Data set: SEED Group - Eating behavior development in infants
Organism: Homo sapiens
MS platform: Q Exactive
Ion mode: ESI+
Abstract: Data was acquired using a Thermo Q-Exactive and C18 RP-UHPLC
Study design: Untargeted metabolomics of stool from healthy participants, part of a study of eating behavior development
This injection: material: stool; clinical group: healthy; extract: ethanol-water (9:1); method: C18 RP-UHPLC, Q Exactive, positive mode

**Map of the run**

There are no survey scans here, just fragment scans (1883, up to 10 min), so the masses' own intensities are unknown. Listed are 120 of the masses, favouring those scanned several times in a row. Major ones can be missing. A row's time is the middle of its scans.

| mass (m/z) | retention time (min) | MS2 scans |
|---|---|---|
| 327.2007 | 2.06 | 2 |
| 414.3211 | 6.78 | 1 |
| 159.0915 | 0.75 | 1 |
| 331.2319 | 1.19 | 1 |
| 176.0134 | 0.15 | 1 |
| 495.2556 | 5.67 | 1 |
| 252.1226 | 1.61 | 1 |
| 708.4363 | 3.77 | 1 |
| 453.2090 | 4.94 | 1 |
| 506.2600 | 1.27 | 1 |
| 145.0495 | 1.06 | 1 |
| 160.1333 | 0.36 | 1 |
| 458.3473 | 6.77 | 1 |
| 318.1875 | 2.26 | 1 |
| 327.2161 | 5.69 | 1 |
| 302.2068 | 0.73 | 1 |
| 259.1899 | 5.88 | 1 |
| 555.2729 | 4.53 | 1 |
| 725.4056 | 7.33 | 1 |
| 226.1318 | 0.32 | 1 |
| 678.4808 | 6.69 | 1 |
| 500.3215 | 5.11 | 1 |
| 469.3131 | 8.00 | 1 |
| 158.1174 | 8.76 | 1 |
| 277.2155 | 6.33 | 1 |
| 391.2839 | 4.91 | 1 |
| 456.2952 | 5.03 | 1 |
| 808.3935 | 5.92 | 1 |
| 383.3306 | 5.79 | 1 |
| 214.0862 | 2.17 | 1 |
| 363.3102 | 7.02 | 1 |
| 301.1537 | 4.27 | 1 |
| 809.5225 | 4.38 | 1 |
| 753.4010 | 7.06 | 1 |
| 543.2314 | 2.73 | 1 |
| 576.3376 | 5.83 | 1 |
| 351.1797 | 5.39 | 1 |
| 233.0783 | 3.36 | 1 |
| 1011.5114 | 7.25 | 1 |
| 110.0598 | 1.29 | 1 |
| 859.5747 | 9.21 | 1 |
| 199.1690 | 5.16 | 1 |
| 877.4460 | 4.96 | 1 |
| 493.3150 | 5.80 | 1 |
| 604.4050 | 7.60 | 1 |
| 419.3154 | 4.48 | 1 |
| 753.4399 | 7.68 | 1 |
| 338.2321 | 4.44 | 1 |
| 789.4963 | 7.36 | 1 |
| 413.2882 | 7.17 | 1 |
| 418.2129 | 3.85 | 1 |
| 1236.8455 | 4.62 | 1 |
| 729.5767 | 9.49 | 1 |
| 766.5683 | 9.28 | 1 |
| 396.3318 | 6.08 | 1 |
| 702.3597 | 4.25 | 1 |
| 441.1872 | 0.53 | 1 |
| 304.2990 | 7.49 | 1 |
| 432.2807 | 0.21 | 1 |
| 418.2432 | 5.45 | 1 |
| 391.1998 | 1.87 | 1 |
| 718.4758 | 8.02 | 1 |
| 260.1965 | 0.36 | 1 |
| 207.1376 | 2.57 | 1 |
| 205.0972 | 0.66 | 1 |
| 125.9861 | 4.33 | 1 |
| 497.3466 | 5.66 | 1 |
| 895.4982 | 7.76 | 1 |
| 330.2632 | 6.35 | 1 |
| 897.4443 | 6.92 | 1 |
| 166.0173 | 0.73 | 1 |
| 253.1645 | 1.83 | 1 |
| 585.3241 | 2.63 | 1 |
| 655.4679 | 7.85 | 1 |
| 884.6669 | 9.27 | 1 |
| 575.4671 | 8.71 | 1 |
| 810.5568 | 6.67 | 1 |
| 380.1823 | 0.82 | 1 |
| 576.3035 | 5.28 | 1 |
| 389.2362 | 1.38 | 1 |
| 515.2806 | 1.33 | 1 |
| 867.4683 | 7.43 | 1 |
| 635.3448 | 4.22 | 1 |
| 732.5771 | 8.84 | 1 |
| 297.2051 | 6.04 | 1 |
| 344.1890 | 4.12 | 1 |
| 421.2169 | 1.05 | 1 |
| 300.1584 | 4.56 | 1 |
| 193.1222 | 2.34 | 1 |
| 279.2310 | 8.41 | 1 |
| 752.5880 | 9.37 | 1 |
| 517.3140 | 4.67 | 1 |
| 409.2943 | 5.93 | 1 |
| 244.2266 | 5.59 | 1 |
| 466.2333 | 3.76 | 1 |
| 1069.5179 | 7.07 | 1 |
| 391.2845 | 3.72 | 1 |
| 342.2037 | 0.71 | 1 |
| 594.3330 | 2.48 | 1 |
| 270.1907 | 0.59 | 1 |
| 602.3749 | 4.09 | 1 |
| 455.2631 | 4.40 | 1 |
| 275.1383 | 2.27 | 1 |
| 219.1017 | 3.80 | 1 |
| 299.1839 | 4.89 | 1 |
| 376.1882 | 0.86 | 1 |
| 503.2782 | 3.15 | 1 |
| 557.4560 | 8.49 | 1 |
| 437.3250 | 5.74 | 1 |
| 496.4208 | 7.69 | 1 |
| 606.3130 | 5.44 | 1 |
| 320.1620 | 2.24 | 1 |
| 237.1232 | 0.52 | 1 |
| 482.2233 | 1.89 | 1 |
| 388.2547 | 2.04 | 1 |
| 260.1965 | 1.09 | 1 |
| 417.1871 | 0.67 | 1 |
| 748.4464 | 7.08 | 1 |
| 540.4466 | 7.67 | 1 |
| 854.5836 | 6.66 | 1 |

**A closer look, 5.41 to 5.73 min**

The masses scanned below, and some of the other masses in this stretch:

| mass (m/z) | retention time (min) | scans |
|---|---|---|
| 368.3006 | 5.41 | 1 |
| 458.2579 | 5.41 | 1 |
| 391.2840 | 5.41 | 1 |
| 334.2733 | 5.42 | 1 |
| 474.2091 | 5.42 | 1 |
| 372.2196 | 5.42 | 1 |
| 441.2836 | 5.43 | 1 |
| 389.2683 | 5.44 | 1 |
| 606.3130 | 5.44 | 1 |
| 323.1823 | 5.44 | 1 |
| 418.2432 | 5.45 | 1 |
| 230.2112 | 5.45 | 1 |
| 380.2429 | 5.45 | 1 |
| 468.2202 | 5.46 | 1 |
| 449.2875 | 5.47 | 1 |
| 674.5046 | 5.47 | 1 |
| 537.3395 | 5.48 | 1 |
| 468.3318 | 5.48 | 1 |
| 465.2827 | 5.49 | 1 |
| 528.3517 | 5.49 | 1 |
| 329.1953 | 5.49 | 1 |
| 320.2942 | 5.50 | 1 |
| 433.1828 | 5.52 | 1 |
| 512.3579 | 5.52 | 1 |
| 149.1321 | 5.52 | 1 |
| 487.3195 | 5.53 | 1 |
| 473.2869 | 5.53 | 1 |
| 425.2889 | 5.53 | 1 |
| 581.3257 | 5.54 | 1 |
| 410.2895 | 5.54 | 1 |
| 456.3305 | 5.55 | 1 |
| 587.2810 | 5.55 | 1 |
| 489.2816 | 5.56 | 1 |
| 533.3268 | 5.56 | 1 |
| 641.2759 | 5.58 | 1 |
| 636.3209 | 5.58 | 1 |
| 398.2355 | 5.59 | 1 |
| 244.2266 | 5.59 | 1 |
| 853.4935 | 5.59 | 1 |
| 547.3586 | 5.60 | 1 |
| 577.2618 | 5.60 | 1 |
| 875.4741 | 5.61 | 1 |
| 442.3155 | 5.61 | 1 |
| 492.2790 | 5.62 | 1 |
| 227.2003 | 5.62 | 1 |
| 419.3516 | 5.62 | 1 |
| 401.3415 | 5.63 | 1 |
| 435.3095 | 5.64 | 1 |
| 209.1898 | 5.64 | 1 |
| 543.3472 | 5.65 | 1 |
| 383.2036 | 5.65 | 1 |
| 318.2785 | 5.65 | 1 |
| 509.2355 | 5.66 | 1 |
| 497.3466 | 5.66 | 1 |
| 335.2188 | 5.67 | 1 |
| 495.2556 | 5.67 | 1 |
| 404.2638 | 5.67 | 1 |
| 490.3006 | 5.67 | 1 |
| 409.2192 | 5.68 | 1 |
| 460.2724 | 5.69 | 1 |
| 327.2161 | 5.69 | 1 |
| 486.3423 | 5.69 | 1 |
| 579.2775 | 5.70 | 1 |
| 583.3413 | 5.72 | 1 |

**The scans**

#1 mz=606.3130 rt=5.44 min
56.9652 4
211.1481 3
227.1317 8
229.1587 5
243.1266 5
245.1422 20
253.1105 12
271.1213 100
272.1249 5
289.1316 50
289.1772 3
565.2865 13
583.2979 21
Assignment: Tentative composition C28H48NO13+. This scan alone may not settle the call. Estimated probability 0.83.
Fragment ions: 229.1587: C16H21O+ | 245.1422: C15H19NO2+• | 253.1105: C16H15NO2+• | 271.1213: C16H17NO3+• | 289.1316: C16H19NO4+• | 565.2865: C26H45O13+

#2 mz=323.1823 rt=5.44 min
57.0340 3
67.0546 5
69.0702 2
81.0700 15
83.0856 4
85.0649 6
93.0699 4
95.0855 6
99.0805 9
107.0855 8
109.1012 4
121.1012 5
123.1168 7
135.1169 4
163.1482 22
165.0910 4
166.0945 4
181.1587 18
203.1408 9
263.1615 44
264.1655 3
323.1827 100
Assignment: C16H28NaO5+; most likely C16H28O5 as [M+Na]+. No structure assigned. Estimated probability 0.77.
Fragment ions: 57.0340: C3H5O+ | 67.0546: C5H7+ | 69.0702: C5H9+ | 81.0700: C6H9+ | 83.0856: C6H11+ | 85.0649: C5H9O+ | 93.0699: C7H9+ | 95.0855: C7H11+ | 99.0805: C6H11O+ | 107.0855: C8H11+ | 109.1012: C8H13+ | 123.1168: C9H15+ | 135.1169: C10H15+ | 163.1482: C12H19+ | 165.0910: C10H13O2+ | 181.1587: C12H21O+ | 203.1408: C12H20NaO+ | 263.1615: C14H24NaO3+ | 323.1827: precursor

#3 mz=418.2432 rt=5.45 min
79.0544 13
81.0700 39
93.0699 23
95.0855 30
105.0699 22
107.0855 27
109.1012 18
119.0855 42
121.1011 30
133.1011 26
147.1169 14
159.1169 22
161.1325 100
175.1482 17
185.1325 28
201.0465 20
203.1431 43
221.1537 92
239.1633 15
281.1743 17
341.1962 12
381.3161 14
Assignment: C20H36NO8+; most likely C20H32O8 as [M+NH4]+. No structure assigned. Estimated probability 0.98.
Fragment ions: 79.0544: C6H7+ | 81.0700: C6H9+ | 93.0699: C7H9+ | 95.0855: C7H11+ | 105.0699: C8H9+ | 107.0855: C8H11+ | 109.1012: C8H13+ | 119.0855: C9H11+ | 133.1011: C10H13+ | 147.1169: C11H15+ | 159.1169: C12H15+ | 161.1325: C12H17+ | 175.1482: C13H19+ | 185.1325: C14H17+ | 203.1431: C14H19O+ | 221.1537: C14H21O2+ | 239.1633: C14H23O3+ | 281.1743: C16H25O4+ | 341.1962: C18H29O6+

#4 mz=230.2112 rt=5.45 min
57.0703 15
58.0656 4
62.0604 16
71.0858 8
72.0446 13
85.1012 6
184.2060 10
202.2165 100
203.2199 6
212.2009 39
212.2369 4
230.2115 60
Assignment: C13H28NO2+; most likely C13H27NO2 as [M+H]+. No structure assigned. Estimated probability 0.95.
Fragment ions: 57.0703: C4H9+ | 62.0604: C2H8NO+ | 71.0858: C5H11+ | 72.0446: C3H6NO+ | 85.1012: C6H13+ | 184.2060: C12H26N+ | 202.2165: C12H28NO+ | 212.2009: C13H26NO+ | 230.2115: precursor

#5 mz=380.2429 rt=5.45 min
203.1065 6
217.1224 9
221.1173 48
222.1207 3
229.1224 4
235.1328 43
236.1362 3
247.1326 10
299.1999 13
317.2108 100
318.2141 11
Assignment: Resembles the [M+NH4]+ spectrum of methyl (4aR)-5,6-dihydroxy-1,1-dimethyl-7-propan-2-yl-2,3,4,9,10,10a-hexahydrophenanthrene-4a-carboxylate (COC(=O)C12CCCC(C)(C)C1CCc1cc(C(C)C)c(O)c(O)c12, m/z 364.2482); the precursor differs by +O. Ion C21H34NO5+, neutral C21H30O5. Reads as an extra oxygen (hydroxylated or oxidized form). The formula is firmer than the structure.
Fragment ions: 203.1065: C13H15O2+ | 217.1224: C14H17O2+ | 221.1173: C13H17O3+ | 235.1328: C14H19O3+ | 247.1326: C15H19O3+ | 317.2108: C20H29O3+

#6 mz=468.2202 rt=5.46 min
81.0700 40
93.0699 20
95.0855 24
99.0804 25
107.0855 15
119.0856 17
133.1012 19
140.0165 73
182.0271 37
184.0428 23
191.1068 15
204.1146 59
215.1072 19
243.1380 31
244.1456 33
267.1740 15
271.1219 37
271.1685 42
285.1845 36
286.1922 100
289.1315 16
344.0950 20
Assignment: Small ions: 133.1012 C10H13+, 119.0856 C9H11+, 107.0855 C8H11+, 95.0855 C7H11+, 93.0699 C7H9+, 81.0700 C6H9+. Tentative formulas, best first: C27H34NO4S+, score 0.26. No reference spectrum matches.

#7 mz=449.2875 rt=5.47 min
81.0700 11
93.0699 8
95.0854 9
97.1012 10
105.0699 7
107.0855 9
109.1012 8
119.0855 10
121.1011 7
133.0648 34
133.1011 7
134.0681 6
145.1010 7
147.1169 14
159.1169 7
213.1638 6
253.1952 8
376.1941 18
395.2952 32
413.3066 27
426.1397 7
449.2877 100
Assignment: Tentative composition C26H41O6+. This scan alone may not settle the call. Estimated probability 0.63.
Fragment ions: 81.0700: C6H9+ | 93.0699: C7H9+ | 95.0854: C7H11+ | 97.1012: C7H13+ | 105.0699: C8H9+ | 107.0855: C8H11+ | 109.1012: C8H13+ | 119.0855: C9H11+ | 133.0648: C9H9O+ | 133.1011: C10H13+ | 145.1010: C11H13+ | 147.1169: C11H15+ | 159.1169: C12H15+ | 213.1638: C16H21+ | 253.1952: C19H25+ | 449.2877: precursor
Structure candidates for C26H40O6 [M+H]+, most likely first: CC(=O)OC1CC2CC(O)CCC2(C)C2CC(=O)C3(C)C(C(C)CCC(=O)O)CCC3C12, p=14% | CC(=O)OC1CCC2(C)C(C1)CC(O)C1C2CC(=O)C2(C)C(C(C)CCC(=O)O)CCC12 (in silico), p=4% | not listed, p=82%

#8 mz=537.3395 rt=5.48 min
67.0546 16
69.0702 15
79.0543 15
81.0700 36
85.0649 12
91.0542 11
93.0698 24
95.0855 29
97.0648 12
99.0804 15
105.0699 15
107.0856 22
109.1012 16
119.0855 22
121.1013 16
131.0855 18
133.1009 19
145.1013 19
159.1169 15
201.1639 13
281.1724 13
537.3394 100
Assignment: Tentative composition C30H49O8+. Estimated probability 0.52.
Fragment ions: 67.0546: C5H7+ | 69.0702: C5H9+ | 79.0543: C6H7+ | 81.0700: C6H9+ | 85.0649: C5H9O+ | 91.0542: C7H7+ | 93.0698: C7H9+ | 95.0855: C7H11+ | 97.0648: C6H9O+ | 99.0804: C6H11O+ | 105.0699: C8H9+ | 107.0856: C8H11+ | 109.1012: C8H13+ | 119.0855: C9H11+ | 131.0855: C10H11+ | 133.1009: C10H13+ | 145.1013: C11H13+ | 159.1169: C12H15+ | 201.1639: C15H21+ | 537.3394: precursor
Structure candidates for C30H48O8 [M+H]+, most likely first: Pladienolide B, CCC(O)C(C)C1OC1CC(C)C=CC=C(C)C1OC(=O)CC(O)CCC(C)(O)C(OC(C)=O)C=CC1C, p=32% | CCC(O)C(C)C1OC1CC(C)C=CC=C(C)C1OC(=O)CC(O)CCC(C)(O)C(CC(=O)O)C=CC1C, p=4% | not listed, p=64%

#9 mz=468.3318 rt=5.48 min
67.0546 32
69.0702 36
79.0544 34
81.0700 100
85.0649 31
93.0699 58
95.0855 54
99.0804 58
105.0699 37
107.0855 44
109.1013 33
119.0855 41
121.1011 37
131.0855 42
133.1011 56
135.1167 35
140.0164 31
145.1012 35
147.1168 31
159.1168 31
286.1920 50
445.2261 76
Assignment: C26H46NO6+; most likely C26H42O6 as [M+NH4]+. No structure assigned. Estimated probability 0.84.
Fragment ions: 67.0546: C5H7+ | 69.0702: C5H9+ | 79.0544: C6H7+ | 81.0700: C6H9+ | 85.0649: C5H9O+ | 93.0699: C7H9+ | 95.0855: C7H11+ | 99.0804: C6H11O+ | 105.0699: C8H9+ | 107.0855: C8H11+ | 109.1013: C8H13+ | 119.0855: C9H11+ | 131.0855: C10H11+ | 133.1011: C10H13+ | 135.1167: C10H15+ | 145.1012: C11H13+ | 147.1168: C11H15+ | 159.1168: C12H15+

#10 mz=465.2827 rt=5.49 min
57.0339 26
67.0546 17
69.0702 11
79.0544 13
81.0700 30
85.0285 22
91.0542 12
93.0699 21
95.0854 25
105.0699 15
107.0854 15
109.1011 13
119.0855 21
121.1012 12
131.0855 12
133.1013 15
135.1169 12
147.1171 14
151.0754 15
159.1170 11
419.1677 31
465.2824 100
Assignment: Tentative composition C24H42NaO7+. This ion alone may not settle the call. Estimated probability 0.59.
Fragment ions: 57.0339: C3H5O+ | 67.0546: C5H7+ | 69.0702: C5H9+ | 79.0544: C6H7+ | 81.0700: C6H9+ | 85.0285: C4H5O2+ | 91.0542: C7H7+ | 93.0699: C7H9+ | 95.0854: C7H11+ | 105.0699: C8H9+ | 107.0854: C8H11+ | 109.1011: C8H13+ | 119.0855: C9H11+ | 131.0855: C10H11+ | 133.1013: C10H13+ | 135.1169: C10H15+ | 147.1171: C11H15+ | 151.0754: C9H11O2+ | 159.1170: C12H15+ | 465.2824: precursor

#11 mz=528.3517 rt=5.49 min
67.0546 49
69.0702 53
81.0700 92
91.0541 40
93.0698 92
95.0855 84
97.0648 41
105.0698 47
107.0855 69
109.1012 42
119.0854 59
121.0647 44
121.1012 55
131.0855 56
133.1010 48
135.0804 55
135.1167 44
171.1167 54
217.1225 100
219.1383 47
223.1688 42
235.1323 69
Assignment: C28H50NO8+; most likely C28H46O8 as [M+NH4]+. No structure assigned. Estimated probability 0.88.
Fragment ions: 67.0546: C5H7+ | 69.0702: C5H9+ | 81.0700: C6H9+ | 91.0541: C7H7+ | 93.0698: C7H9+ | 95.0855: C7H11+ | 97.0648: C6H9O+ | 105.0698: C8H9+ | 107.0855: C8H11+ | 109.1012: C8H13+ | 119.0854: C9H11+ | 121.0647: C8H9O+ | 131.0855: C10H11+ | 133.1010: C10H13+ | 135.0804: C9H11O+ | 135.1167: C10H15+ | 171.1167: C13H15+ | 217.1225: C14H17O2+ | 219.1383: C14H19O2+ | 223.1688: C14H23O2+ | 235.1323: C14H19O3+

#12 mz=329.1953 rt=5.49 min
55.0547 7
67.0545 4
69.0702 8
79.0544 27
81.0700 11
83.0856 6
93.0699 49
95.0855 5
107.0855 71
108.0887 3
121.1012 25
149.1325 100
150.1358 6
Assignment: C17H29O6+; most likely C17H28O6 as [M+H]+. No structure assigned. Estimated probability 0.88. Class: Carboxylic acids and derivatives.
Fragment ions: 55.0547: C4H7+ | 69.0702: C5H9+ | 79.0544: C6H7+ | 81.0700: C6H9+ | 83.0856: C6H11+ | 93.0699: C7H9+ | 95.0855: C7H11+ | 107.0855: C8H11+ | 149.1325: C11H17+

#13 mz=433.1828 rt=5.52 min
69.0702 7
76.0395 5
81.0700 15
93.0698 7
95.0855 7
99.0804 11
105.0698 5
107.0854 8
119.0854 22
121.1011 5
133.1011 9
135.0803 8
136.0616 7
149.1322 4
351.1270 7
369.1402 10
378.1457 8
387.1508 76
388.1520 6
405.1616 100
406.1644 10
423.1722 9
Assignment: Small ions: 133.1011 C10H13+, 119.0854 C9H11+, 107.0854 C8H11+, 105.0698 C8H9+, 95.0855 C7H11+, 93.0698 C7H9+, 81.0700 C6H9+, 69.0702 C5H9+. No formula scored well. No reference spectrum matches.

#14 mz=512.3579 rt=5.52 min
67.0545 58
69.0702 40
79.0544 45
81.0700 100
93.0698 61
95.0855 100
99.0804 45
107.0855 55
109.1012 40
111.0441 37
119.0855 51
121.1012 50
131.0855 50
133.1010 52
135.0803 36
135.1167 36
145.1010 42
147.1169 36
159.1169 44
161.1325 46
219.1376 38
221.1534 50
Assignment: C28H50NO7+; most likely C28H46O7 as [M+NH4]+. No structure assigned. Estimated probability 0.92.
Fragment ions: 67.0545: C5H7+ | 69.0702: C5H9+ | 79.0544: C6H7+ | 81.0700: C6H9+ | 93.0698: C7H9+ | 95.0855: C7H11+ | 99.0804: C6H11O+ | 107.0855: C8H11+ | 109.1012: C8H13+ | 111.0441: C6H7O2+ | 119.0855: C9H11+ | 131.0855: C10H11+ | 133.1010: C10H13+ | 135.0803: C9H11O+ | 135.1167: C10H15+ | 145.1010: C11H13+ | 147.1169: C11H15+ | 159.1169: C12H15+ | 161.1325: C12H17+ | 219.1376: C14H19O2+ | 221.1534: C14H21O2+
Structure candidates for C28H46O7 [M+NH4]+, most likely first: Pladienolide A, CCC(O)C(C)C1OC1CC(C)C=CC=C(C)C1OC(=O)CC(O)CCC(C)(O)C(O)C=CC1C, p=11% | CCC(O)C(C)C1OC1CC(C)C=CC=CC1OC(=O)C(C)C(O)CCC(C)(O)C(O)C=CC1C, p=11% | CC=CCCC(O)C1CCC(C(O)CCCCCC(=O)CCCCC2CC(CC(C)=O)C(=O)O2)O1, p=5% | not listed, p=73%

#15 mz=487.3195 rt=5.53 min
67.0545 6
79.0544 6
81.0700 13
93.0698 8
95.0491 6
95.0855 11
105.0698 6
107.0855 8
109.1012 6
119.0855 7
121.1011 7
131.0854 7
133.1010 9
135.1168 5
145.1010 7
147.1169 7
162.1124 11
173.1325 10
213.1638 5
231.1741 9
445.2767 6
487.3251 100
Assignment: Small ions: 173.1325 C13H17+, 147.1169 C11H15+, 145.1010 C11H13+, 135.1168 C10H15+, 133.1010 C10H13+, 131.0854 C10H11+, 119.0855 C9H11+, 109.1012 C8H13+, 107.0855 C8H11+, 105.0698 C8H9+, 95.0855 C7H11+, 93.0698 C7H9+, 81.0700 C6H9+, 79.0544 C6H7+, 67.0545 C5H7+. Tentative formulas, best first: C25H47N2O5S+, score 0.11. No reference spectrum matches.

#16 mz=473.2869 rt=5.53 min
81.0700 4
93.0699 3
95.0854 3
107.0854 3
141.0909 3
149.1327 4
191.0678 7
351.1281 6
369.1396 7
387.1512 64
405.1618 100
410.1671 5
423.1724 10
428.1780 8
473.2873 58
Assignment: Appears at about the same time as scan 9, and the two masses fit one molecule, C26H42O6, as [M+NH4]+ there and [M+Na]+ here. That would make the ion C26H42NaO6+.

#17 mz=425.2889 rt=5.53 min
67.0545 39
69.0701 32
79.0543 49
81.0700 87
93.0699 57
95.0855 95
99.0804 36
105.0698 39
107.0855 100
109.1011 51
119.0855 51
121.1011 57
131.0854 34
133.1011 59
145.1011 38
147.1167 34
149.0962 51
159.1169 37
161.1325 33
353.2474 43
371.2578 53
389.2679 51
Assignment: C24H41O6+; most likely C24H40O6 as [M+H]+. No structure assigned. Estimated probability 0.76.
Fragment ions: 67.0545: C5H7+ | 69.0701: C5H9+ | 79.0543: C6H7+ | 81.0700: C6H9+ | 93.0699: C7H9+ | 95.0855: C7H11+ | 99.0804: C6H11O+ | 105.0698: C8H9+ | 107.0855: C8H11+ | 109.1011: C8H13+ | 119.0855: C9H11+ | 131.0854: C10H11+ | 133.1011: C10H13+ | 145.1011: C11H13+ | 147.1167: C11H15+ | 149.0962: C10H13O+ | 159.1169: C12H15+ | 161.1325: C12H17+ | 353.2474: C24H33O2+ | 371.2578: C24H35O3+ | 389.2679: C24H37O4+
Structure candidates for C24H40O6 [M+H]+, most likely first: muqubilone, CC(=O)CCCC(C)(C)C(=O)CCC(C)=CCCC1(C)CCC(C(C)C(=O)O)OO1, p=23% | CCC1C(CCCCCCC2(C)CC(C)(CC(=O)O)OO2)C2C(O)C(O)C=C(C)C12, p=4% | not listed, p=73%

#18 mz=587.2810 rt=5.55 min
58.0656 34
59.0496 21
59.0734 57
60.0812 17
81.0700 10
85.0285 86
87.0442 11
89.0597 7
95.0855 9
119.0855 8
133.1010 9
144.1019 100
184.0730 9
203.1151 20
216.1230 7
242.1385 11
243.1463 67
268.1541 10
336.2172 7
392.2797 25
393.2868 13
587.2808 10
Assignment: Small ions: 133.1010 C10H13+, 119.0855 C9H11+, 95.0855 C7H11+, 89.0597 C4H9O2+, 87.0442 C4H7O2+, 85.0285 C4H5O2+, 81.0700 C6H9+, 60.0812 C3H10N+, 59.0496 C3H7O+, 58.0656 C3H8N+. No formula scored well. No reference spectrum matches.

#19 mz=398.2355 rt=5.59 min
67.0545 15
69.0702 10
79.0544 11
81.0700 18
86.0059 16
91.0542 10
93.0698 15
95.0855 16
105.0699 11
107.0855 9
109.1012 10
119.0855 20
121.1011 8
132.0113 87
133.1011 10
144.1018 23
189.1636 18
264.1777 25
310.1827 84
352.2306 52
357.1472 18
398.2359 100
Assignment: Tentative composition C21H36NO4S+. Estimated probability 0.56.
Fragment ions: 67.0545: C5H7+ | 69.0702: C5H9+ | 79.0544: C6H7+ | 81.0700: C6H9+ | 86.0059: C3H4NS+ | 91.0542: C7H7+ | 93.0698: C7H9+ | 95.0855: C7H11+ | 105.0699: C8H9+ | 107.0855: C8H11+ | 109.1012: C8H13+ | 119.0855: C9H11+ | 132.0113: C4H6NO2S+ | 133.1011: C10H13+ | 144.1018: C7H14NO2+ | 189.1636: C14H21+ | 264.1777: C16H26NS+ | 310.1827: C17H28NO2S+ | 352.2306: C20H34NO2S+ | 398.2359: precursor

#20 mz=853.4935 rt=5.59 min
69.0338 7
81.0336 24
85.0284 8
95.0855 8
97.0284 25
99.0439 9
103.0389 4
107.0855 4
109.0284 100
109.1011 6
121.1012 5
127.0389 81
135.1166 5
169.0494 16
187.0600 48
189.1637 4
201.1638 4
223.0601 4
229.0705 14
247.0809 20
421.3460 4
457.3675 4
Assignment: C45H73O15+; most likely C45H72O15 as [M+H]+. No structure assigned. Estimated probability 0.96.
Fragment ions: 69.0338: C4H5O+ | 81.0336: C5H5O+ | 85.0284: C4H5O2+ | 95.0855: C7H11+ | 97.0284: C5H5O2+ | 99.0439: C5H7O2+ | 107.0855: C8H11+ | 109.0284: C6H5O2+ | 109.1011: C8H13+ | 127.0389: C6H7O3+ | 135.1166: C10H15+ | 169.0494: C8H9O4+ | 187.0600: C8H11O5+ | 223.0601: C11H11O5+ | 229.0705: C10H13O6+ | 247.0809: C10H15O7+

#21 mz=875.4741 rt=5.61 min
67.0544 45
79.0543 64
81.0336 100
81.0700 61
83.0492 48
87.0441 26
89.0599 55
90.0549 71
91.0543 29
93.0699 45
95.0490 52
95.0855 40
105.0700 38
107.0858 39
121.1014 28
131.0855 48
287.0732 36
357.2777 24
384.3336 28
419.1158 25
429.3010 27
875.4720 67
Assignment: Appears at about the same time as scan 20, and together they fit one molecule, C45H72O15, as [M+H]+ there and [M+Na]+ here. So this ion is probably C45H72NaO15+.
Fragment ions: 67.0544: C5H7+ | 79.0543: C6H7+ | 81.0336: C5H5O+ | 81.0700: C6H9+ | 83.0492: C5H7O+ | 87.0441: C4H7O2+ | 89.0599: C4H9O2+ | 91.0543: C7H7+ | 93.0699: C7H9+ | 95.0490: C6H7O+ | 95.0855: C7H11+ | 105.0700: C8H9+ | 107.0858: C8H11+ | 131.0855: C10H11+ | 287.0732: C10H16NaO8+ | 429.3010: C27H41O4+ | 875.4720: precursor

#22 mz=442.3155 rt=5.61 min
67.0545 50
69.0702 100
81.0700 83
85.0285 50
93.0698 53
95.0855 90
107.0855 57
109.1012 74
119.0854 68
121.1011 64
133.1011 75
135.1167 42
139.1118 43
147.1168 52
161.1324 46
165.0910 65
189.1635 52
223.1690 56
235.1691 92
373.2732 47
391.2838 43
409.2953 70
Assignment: Appears at about the same time as scan 17, and the two masses fit one molecule, C24H40O6, as [M+H]+ there and [M+NH4]+ here. So this ion is probably C24H44NO6+.
Fragment ions: 67.0545: C5H7+ | 69.0702: C5H9+ | 81.0700: C6H9+ | 85.0285: C4H5O2+ | 93.0698: C7H9+ | 95.0855: C7H11+ | 107.0855: C8H11+ | 109.1012: C8H13+ | 119.0854: C9H11+ | 133.1011: C10H13+ | 135.1167: C10H15+ | 139.1118: C9H15O+ | 147.1168: C11H15+ | 161.1324: C12H17+ | 165.0910: C10H13O2+ | 189.1635: C14H21+ | 223.1690: C14H23O2+ | 235.1691: C15H23O2+
Structure candidates for C24H40O6 [M+NH4]+, most likely first: muqubilone, CC(=O)CCCC(C)(C)C(=O)CCC(C)=CCCC1(C)CCC(C(C)C(=O)O)OO1, p=11% | not listed, p=89%

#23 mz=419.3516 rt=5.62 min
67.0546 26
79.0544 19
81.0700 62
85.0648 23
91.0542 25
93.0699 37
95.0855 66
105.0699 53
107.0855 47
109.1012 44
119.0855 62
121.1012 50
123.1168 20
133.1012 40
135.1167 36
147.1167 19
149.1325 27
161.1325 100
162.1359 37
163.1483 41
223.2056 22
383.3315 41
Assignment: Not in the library, but it fragments like Panaxatriol (CC1(C)CCCC(C)(C2CCC3(C)C2C(O)CC2C4(C)CCC(O)C(C)(C)C4C(O)CC23C)O1) offset by -58.0419 = -C3H6O. Ion C27H47O3+, neutral C27H46O3. Treat the relationship as a lead only.
Fragment ions: 67.0546: C5H7+ | 79.0544: C6H7+ | 81.0700: C6H9+ | 91.0542: C7H7+ | 93.0699: C7H9+ | 95.0855: C7H11+ | 105.0699: C8H9+ | 107.0855: C8H11+ | 109.1012: C8H13+ | 119.0855: C9H11+ | 123.1168: C9H15+ | 133.1012: C10H13+ | 135.1167: C10H15+ | 147.1167: C11H15+ | 149.1325: C11H17+ | 161.1325: C12H17+ | 163.1483: C12H19+ | 383.3315: C27H43O+

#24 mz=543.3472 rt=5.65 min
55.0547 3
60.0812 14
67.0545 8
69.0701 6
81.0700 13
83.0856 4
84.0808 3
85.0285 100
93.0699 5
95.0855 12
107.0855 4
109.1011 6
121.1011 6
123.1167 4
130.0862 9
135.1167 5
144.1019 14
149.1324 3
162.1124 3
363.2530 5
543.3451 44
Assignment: Small ions: 135.1167 C10H15+, 109.1011 C8H13+, 95.0855 C7H11+, 85.0285 C4H5O2+, 81.0700 C6H9+, 69.0701 C5H9+, 67.0545 C5H7+, 60.0812 C3H10N+. Tentative formulas, best first: C28H51N2O6S+, score 0.08. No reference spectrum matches.

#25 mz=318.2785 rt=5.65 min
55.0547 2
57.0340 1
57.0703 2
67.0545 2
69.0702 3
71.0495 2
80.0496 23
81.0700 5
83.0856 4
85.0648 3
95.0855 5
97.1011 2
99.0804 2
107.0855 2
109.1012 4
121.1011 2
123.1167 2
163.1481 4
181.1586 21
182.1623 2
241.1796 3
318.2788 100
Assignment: The ion is C21H36NO+. Estimated probability 1.00.
Fragment ions: 55.0547: C4H7+ | 57.0340: C3H5O+ | 57.0703: C4H9+ | 67.0545: C5H7+ | 69.0702: C5H9+ | 71.0495: C4H7O+ | 80.0496: C5H6N+ | 81.0700: C6H9+ | 83.0856: C6H11+ | 85.0648: C5H9O+ | 95.0855: C7H11+ | 97.1011: C7H13+ | 99.0804: C6H11O+ | 107.0855: C8H11+ | 109.1012: C8H13+ | 123.1167: C9H15+ | 163.1481: C12H19+ | 181.1586: C12H21O+ | 318.2788: precursor

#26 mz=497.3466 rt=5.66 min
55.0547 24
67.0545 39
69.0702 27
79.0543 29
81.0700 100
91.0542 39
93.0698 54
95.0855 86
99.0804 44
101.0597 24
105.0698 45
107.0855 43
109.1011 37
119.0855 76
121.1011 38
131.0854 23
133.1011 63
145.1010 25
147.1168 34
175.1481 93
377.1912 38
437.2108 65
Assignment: Tentative composition C28H49O7+. This ion alone may not settle the call. Estimated probability 0.79.
Fragment ions: 55.0547: C4H7+ | 67.0545: C5H7+ | 69.0702: C5H9+ | 79.0543: C6H7+ | 81.0700: C6H9+ | 91.0542: C7H7+ | 93.0698: C7H9+ | 95.0855: C7H11+ | 99.0804: C6H11O+ | 101.0597: C5H9O2+ | 105.0698: C8H9+ | 107.0855: C8H11+ | 109.1011: C8H13+ | 119.0855: C9H11+ | 131.0854: C10H11+ | 133.1011: C10H13+ | 145.1010: C11H13+ | 147.1168: C11H15+ | 175.1481: C13H19+

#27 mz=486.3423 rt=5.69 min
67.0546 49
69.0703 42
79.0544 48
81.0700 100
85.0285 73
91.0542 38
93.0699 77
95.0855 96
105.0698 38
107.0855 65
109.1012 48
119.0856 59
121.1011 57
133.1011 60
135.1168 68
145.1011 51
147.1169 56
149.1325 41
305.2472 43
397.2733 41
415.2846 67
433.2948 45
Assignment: Tentative composition C26H48NO7+. Estimated probability 0.77.
Fragment ions: 67.0546: C5H7+ | 69.0703: C5H9+ | 79.0544: C6H7+ | 81.0700: C6H9+ | 85.0285: C4H5O2+ | 91.0542: C7H7+ | 93.0699: C7H9+ | 95.0855: C7H11+ | 105.0698: C8H9+ | 107.0855: C8H11+ | 109.1012: C8H13+ | 119.0856: C9H11+ | 133.1011: C10H13+ | 135.1168: C10H15+ | 145.1011: C11H13+ | 147.1169: C11H15+ | 149.1325: C11H17+ | 305.2472: C20H33O2+ | 397.2733: C26H37O3+ | 415.2846: C26H39O4+ | 433.2948: C26H41O5+

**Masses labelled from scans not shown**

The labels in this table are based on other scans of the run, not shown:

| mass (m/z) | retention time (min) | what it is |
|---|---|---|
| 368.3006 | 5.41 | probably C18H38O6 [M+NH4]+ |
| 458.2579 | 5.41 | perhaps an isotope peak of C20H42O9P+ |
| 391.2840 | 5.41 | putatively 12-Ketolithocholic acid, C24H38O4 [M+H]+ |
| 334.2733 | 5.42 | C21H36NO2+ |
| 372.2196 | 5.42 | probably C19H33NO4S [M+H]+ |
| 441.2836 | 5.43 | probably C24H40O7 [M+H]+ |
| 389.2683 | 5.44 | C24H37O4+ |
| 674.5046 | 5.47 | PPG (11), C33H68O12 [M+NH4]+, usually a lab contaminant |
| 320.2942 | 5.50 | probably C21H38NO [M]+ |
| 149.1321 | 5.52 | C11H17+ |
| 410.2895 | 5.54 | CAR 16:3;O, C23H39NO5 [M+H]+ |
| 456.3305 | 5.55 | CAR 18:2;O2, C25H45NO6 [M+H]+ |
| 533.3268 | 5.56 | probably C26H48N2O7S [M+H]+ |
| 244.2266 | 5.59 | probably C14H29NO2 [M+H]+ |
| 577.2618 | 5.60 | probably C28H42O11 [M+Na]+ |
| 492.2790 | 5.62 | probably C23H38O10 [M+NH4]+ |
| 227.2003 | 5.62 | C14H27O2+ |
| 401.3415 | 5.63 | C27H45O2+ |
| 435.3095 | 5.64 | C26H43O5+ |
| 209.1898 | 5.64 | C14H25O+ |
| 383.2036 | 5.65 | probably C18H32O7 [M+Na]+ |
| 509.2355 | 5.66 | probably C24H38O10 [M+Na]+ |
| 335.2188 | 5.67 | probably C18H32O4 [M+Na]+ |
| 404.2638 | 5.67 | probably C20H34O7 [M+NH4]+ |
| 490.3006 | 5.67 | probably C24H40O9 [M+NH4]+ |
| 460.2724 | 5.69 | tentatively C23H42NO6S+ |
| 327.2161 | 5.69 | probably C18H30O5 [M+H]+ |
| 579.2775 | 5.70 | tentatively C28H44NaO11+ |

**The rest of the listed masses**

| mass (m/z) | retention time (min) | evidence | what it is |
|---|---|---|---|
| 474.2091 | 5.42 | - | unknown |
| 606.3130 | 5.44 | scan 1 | tentatively C28H48NO13+ |
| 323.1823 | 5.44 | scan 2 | probably C16H28O5 [M+Na]+ |
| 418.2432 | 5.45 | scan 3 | probably C20H32O8 [M+NH4]+ |
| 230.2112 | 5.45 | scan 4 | probably C13H27NO2 [M+H]+ |
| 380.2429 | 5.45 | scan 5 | probably C21H30O5 [M+NH4]+ |
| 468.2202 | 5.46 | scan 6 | unknown |
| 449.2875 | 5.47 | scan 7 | tentatively C26H41O6+ |
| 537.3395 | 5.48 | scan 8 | tentatively C30H49O8+ |
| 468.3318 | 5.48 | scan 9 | probably C26H42O6 [M+NH4]+ |
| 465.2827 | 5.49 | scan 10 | tentatively C24H42NaO7+ |
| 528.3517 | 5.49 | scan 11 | probably C28H46O8 [M+NH4]+ |
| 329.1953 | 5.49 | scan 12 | probably C17H28O6 [M+H]+ |
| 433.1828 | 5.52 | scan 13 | unknown |
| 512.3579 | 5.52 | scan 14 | probably C28H46O7 [M+NH4]+ |
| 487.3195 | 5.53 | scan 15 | unknown |
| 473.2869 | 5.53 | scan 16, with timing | probably [M+Na]+ of the molecule that gives 468.3318 (C26H42O6) |
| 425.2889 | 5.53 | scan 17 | probably C24H40O6 [M+H]+ |
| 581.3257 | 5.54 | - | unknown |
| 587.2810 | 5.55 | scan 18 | unknown |
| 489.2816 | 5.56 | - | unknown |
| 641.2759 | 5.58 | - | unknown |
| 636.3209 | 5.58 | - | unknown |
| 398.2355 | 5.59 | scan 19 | tentatively C21H36NO4S+ |
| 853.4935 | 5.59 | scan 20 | probably C45H72O15 [M+H]+ |
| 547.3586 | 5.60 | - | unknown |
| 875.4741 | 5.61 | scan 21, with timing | probably [M+Na]+ of the molecule that gives 853.4935 (C45H72O15) |
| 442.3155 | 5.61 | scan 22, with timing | probably [M+NH4]+ of the molecule that gives 425.2889 (C24H40O6) |
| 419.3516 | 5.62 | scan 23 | C27H47O3+ |
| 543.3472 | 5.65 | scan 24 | unknown |
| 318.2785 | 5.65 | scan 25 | C21H36NO+ |
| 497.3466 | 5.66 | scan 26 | tentatively C28H49O7+ |
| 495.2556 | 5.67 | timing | probably [M+Na]+ of the molecule that gives 490.3006 (C24H40O9) |
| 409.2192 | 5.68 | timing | probably [M+Na]+ of the molecule that gives 404.2638 (C20H34O7) |
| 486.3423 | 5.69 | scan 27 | tentatively C26H48NO7+ |
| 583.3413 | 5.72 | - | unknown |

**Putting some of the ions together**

- At 5.48 min, 2 masses probably come from one molecule, C26H42O6: 468.3318 [M+NH4]+ and 473.2869 [M+Na]+.
- At 5.53 min, 2 masses probably come from one molecule, C24H40O6: 425.2889 [M+H]+ and 442.3155 [M+NH4]+.
- At 5.59 min, 2 masses probably come from one molecule, C45H72O15: 853.4935 [M+H]+ and 875.4741 [M+Na]+.
- At 5.67 min, 2 masses probably come from one molecule, C20H34O7: 404.2638 [M+NH4]+ and 409.2192 [M+Na]+.
- At 5.67 min, 2 masses probably come from one molecule, C24H40O9: 490.3006 [M+NH4]+ and 495.2556 [M+Na]+.